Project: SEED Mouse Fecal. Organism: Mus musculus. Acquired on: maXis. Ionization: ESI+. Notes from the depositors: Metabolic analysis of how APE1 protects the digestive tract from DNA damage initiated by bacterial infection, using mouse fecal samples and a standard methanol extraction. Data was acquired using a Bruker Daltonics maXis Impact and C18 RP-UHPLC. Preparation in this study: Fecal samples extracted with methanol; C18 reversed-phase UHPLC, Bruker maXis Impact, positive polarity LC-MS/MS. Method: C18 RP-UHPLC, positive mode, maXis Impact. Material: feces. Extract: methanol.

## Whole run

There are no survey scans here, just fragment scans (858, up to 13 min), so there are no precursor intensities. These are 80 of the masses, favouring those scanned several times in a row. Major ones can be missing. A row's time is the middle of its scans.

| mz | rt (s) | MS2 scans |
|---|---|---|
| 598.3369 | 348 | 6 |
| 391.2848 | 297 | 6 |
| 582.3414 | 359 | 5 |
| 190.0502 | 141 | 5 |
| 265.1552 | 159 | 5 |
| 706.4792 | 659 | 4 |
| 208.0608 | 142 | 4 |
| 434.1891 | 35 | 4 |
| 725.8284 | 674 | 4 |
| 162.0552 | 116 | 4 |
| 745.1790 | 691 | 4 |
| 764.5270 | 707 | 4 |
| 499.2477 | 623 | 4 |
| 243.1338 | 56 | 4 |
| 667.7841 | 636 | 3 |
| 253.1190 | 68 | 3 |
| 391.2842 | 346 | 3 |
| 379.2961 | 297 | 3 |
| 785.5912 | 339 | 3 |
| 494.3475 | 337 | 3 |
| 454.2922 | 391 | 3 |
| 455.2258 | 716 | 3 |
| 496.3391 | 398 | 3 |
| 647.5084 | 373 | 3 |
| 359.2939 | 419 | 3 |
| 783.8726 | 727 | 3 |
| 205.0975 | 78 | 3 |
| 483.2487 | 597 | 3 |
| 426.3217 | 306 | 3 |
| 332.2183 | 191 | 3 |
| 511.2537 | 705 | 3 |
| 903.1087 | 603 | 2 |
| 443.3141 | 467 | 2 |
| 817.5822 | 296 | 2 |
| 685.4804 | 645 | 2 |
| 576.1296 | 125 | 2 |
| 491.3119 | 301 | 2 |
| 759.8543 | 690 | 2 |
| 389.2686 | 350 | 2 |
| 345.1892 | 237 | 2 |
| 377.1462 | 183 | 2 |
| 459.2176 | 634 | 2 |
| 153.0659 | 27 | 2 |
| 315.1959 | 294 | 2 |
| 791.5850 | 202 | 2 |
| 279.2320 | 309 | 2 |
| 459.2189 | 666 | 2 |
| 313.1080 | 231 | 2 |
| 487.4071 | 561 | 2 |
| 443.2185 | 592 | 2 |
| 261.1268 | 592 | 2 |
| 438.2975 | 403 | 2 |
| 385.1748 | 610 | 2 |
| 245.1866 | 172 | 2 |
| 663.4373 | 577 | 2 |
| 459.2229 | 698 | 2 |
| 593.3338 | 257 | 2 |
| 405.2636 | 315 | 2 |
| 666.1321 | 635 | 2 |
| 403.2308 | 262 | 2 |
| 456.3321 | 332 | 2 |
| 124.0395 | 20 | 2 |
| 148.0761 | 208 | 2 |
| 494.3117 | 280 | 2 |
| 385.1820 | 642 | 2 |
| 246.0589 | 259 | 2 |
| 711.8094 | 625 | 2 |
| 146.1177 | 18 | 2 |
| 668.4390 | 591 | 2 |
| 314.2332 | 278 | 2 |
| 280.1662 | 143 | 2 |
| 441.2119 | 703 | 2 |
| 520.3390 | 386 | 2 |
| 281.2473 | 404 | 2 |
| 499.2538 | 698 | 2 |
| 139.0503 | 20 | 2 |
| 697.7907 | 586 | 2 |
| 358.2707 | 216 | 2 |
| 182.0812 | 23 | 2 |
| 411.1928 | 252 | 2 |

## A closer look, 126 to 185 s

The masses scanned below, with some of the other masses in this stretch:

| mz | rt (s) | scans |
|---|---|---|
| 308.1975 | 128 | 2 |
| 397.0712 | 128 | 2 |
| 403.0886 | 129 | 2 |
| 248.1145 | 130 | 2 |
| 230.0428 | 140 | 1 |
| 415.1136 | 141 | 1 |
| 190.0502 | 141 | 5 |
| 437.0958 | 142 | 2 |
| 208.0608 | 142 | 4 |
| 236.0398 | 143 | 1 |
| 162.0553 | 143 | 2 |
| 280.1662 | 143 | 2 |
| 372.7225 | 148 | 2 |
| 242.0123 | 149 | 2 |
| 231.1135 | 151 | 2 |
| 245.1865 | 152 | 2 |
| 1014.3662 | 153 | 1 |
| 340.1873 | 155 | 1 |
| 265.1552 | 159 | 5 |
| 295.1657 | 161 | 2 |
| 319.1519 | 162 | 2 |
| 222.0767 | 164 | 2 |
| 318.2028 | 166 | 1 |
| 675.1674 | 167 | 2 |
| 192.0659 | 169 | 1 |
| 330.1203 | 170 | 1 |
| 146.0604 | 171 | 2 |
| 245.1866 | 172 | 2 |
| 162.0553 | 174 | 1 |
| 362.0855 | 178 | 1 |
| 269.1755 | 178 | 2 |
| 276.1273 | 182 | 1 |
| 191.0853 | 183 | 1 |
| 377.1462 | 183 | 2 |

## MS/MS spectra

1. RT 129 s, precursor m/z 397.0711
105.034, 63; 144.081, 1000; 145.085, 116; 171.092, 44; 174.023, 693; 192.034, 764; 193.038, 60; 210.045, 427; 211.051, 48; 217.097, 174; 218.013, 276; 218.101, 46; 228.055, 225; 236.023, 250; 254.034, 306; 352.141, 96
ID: By mass alone: 144.081 C10H10N+. Ranked ion formulas (unconfirmed): C16H17N2O8S+ 0.17.

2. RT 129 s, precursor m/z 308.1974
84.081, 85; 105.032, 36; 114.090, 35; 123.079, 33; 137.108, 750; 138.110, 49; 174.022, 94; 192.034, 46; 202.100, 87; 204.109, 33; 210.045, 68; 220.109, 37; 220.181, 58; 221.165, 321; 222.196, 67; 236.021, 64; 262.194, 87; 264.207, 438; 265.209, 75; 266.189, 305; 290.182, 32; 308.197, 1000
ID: Best ion formula, uncertain: C16H26N3O3+. A better scan would help confirm this. (p = 0.87).
Peaks:
308.197 C16H26N3O3+ precursor
264.207 C15H26N3O+
222.196 C13H24N3+
221.165 C13H21N2O+
220.181 C13H22N3+
220.109 C11H14N3O2+
202.100 C13H14O2+•
137.108 C8H13N2+
114.090 C6H12NO+
84.081 C5H10N+

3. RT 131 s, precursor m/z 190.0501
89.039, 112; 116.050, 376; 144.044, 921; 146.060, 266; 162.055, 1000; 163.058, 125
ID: Tentative: Kynurenic acid (C10H7NO3, [M+H]+), O=C(O)c1cc(O)c2ccccc2n1, or a close isomer. Could also be 1-oxo-1,2-dihydroisoquinoline-3-carboxylic acid (O=C(O)c1cc2ccccc2c(=O)[nH]1).
Peaks:
162.055 C9H8NO2+
144.044 C9H6NO+
116.050 C8H6N+
89.039 C7H5+

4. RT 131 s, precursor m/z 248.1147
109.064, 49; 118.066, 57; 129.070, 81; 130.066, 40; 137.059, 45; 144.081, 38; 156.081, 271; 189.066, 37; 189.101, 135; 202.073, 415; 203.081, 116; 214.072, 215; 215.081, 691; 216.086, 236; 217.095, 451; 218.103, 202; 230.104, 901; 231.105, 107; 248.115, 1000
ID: Ion C11H14N5O2+, likely [M+H]+ of C11H13N5O2; structure open. A better scan would help confirm this. (p = 0.72).
Peaks:
248.115 C11H14N5O2+ precursor
230.104 C11H12N5O+
218.103 C10H12N5O+
217.095 C10H11N5O+•
215.081 C10H9N5O+•
214.072 C10H8N5O+
202.073 C9H8N5O+
189.066 C10H9N2O2+
130.066 C9H8N+
118.066 C8H8N+
109.064 C7H9O+
Possible structures for C11H13N5O2 [M+H]+ (probability):
CC(CO)c1cn2c3nc[nH]c3c(=O)n(C)c2n1 (in silico) 0.12
not listed 0.88

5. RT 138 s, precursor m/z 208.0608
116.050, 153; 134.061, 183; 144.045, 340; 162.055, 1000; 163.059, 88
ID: The ion is C10H10NO4+. (p = 1.00).
Peaks:
162.055 C9H8NO2+
144.045 C9H6NO+
134.061 C8H8NO+
116.050 C8H6N+

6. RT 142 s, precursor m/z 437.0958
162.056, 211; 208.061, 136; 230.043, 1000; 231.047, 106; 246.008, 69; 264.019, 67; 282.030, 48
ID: Best ion formula, uncertain: C20H18N2NaO8+. (p = 0.87).
Peaks:
230.043 C10H9NNaO4+
208.061 C10H10NO4+
162.056 C9H8NO2+

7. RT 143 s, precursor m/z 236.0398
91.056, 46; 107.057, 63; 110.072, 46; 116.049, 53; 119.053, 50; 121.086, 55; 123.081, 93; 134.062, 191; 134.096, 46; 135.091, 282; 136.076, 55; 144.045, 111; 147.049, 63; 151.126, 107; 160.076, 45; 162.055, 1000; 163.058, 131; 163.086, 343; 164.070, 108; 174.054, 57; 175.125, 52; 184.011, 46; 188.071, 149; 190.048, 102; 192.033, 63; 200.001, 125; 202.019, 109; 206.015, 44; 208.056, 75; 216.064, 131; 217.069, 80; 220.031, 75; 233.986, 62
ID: Unassigned.

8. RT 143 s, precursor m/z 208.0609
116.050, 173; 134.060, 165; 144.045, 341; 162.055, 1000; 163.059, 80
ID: The ion is C10H10NO4+. (p = 1.00).
Peaks:
162.055 C9H8NO2+
144.045 C9H6NO+
134.060 C8H8NO+
116.050 C8H6N+

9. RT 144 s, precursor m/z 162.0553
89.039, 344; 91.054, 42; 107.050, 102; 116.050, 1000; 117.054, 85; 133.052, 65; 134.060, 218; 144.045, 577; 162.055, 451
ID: The ion is C9H8NO2+. (p = 1.00).
Peaks:
162.055 C9H8NO2+ precursor
144.045 C9H6NO+
134.060 C8H8NO+
116.050 C8H6N+
107.050 C7H7O+
91.054 C7H7+
89.039 C7H5+

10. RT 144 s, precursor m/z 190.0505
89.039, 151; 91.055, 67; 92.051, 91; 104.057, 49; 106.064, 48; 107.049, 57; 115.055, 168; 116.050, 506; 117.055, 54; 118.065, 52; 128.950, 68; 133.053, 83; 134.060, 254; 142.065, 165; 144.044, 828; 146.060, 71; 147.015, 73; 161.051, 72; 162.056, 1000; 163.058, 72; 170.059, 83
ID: The ion is C10H8NO3+. (p = 1.00).
Peaks:
162.056 C9H8NO2+
146.060 C9H8NO+
144.044 C9H6NO+
134.060 C8H8NO+
118.065 C8H8N+
116.050 C8H6N+
115.055 C9H7+
107.049 C7H7O+
91.055 C7H7+
89.039 C7H5+

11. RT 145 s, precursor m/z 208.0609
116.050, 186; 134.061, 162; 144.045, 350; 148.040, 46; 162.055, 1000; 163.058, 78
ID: The ion is C10H10NO4+. (p = 1.00). Class: Indoles and derivatives.
Peaks:
162.055 C9H8NO2+
148.040 C8H6NO2+
144.045 C9H6NO+
134.061 C8H8NO+
116.050 C8H6N+

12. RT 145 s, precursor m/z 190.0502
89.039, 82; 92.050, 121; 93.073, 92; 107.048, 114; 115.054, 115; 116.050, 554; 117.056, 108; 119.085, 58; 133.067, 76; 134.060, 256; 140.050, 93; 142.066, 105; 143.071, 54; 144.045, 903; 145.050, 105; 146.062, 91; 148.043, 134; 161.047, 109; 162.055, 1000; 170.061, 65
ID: The ion is C10H8NO3+. (p = 1.00).
Peaks:
162.055 C9H8NO2+
161.047 C9H7NO2+•
144.045 C9H6NO+
134.060 C8H8NO+
116.050 C8H6N+
115.054 C9H7+
92.050 C6H6N+
89.039 C7H5+

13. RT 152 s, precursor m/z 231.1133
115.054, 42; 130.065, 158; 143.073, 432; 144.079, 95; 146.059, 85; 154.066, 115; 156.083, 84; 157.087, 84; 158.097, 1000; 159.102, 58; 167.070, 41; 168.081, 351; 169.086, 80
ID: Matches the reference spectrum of Tetrahydroharman-3-carboxylic acid. Formula C13H14N2O2, ion [M+H]+, structure CC1NC(C(=O)O)Cc2c1[nH]c1ccccc21.
Peaks:
168.081 C12H10N+
158.097 C11H12N+
154.066 C11H8N+
143.073 C10H9N+•
130.065 C9H8N+ indolylmethyl (quinolinium)

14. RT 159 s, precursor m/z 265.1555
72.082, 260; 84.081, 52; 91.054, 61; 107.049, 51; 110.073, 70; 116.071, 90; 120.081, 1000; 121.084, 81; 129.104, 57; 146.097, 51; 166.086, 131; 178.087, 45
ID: Ion C14H21N2O3+, likely [M+H]+ of C14H20N2O3; structure open. (p = 0.97).
Peaks:
178.087 C10H12NO2+
166.086 C9H12NO2+
146.097 C10H12N+
120.081 C8H10N+
116.071 C5H10NO2+
107.049 C7H7O+
91.054 C7H7+
84.081 C5H10N+
72.082 C4H10N+
Possible structures for C14H20N2O3 [M+H]+ (probability):
Valylphenylalanine, CC(C)C(N)C(=O)NC(Cc1ccccc1)C(=O)O 0.30
not listed 0.70

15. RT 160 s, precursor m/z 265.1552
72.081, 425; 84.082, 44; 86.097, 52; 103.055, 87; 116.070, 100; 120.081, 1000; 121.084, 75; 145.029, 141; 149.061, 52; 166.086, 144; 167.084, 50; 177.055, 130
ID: Ion C14H21N2O3+, likely [M+H]+ of C14H20N2O3; structure open. (p = 0.95). Class: Carboxylic acids and derivatives.
Peaks:
177.055 C10H9O3+
166.086 C9H12NO2+
145.029 C9H5O2+
120.081 C8H10N+
116.070 C5H10NO2+
103.055 C8H7+
86.097 C5H12N+
84.082 C5H10N+
72.081 C4H10N+

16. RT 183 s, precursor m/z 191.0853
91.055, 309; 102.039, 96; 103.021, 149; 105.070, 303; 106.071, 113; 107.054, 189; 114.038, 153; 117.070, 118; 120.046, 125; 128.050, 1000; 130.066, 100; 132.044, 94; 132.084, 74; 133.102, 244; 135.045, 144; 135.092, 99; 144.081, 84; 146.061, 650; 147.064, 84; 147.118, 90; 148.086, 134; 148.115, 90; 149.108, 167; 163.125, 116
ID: By mass alone: 117.070 C9H9+, 91.055 C7H7+.

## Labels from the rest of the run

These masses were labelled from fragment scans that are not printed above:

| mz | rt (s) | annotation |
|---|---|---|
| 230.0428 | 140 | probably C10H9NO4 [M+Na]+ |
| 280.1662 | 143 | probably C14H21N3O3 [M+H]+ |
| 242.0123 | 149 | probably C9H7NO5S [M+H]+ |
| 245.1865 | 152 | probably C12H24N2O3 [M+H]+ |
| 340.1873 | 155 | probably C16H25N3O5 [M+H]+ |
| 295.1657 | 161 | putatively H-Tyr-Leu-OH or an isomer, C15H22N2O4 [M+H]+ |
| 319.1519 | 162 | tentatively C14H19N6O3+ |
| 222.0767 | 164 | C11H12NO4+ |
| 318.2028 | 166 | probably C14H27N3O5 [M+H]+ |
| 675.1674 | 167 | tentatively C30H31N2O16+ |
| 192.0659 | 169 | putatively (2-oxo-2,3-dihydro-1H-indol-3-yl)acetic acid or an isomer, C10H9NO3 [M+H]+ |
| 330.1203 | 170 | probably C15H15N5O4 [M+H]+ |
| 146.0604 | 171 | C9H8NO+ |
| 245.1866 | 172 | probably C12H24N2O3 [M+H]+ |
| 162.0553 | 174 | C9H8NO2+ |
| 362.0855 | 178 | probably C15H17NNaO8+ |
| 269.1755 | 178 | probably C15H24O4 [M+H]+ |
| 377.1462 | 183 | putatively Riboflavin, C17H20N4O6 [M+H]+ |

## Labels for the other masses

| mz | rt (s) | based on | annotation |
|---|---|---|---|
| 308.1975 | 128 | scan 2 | tentatively C16H26N3O3+ |
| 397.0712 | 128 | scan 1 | unlabelled |
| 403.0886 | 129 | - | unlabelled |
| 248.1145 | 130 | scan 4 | probably C11H13N5O2 [M+H]+ |
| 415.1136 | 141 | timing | probably [2M+H]+ of the molecule that gives 230.0428 (C10H9NO4) |
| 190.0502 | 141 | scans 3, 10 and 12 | tentatively Kynurenic acid or an isomer, C10H7NO3 [M+H]+ |
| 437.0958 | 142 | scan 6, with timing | probably [2M+Na]+ of the molecule that gives 230.0428 (C10H9NO4) |
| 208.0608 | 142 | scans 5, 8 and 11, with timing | probably [M+H]+ of the molecule that gives 230.0428 (C10H9NO4) |
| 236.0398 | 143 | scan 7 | unlabelled |
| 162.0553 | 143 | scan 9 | C9H8NO2+ |
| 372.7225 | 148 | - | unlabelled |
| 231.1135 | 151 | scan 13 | putatively Tetrahydroharman-3-carboxylic acid, C13H14N2O2 [M+H]+ |
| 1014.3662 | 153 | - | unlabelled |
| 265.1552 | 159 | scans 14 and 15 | probably C14H20N2O3 [M+H]+ |
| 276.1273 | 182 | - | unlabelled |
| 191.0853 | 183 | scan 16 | unlabelled |

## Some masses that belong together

- At 140 s, 4 masses probably come from one molecule, C10H9NO4: 230.0428 [M+Na]+, 208.0608 [M+H]+, 415.1136 [2M+H]+ and 437.0958 [2M+Na]+.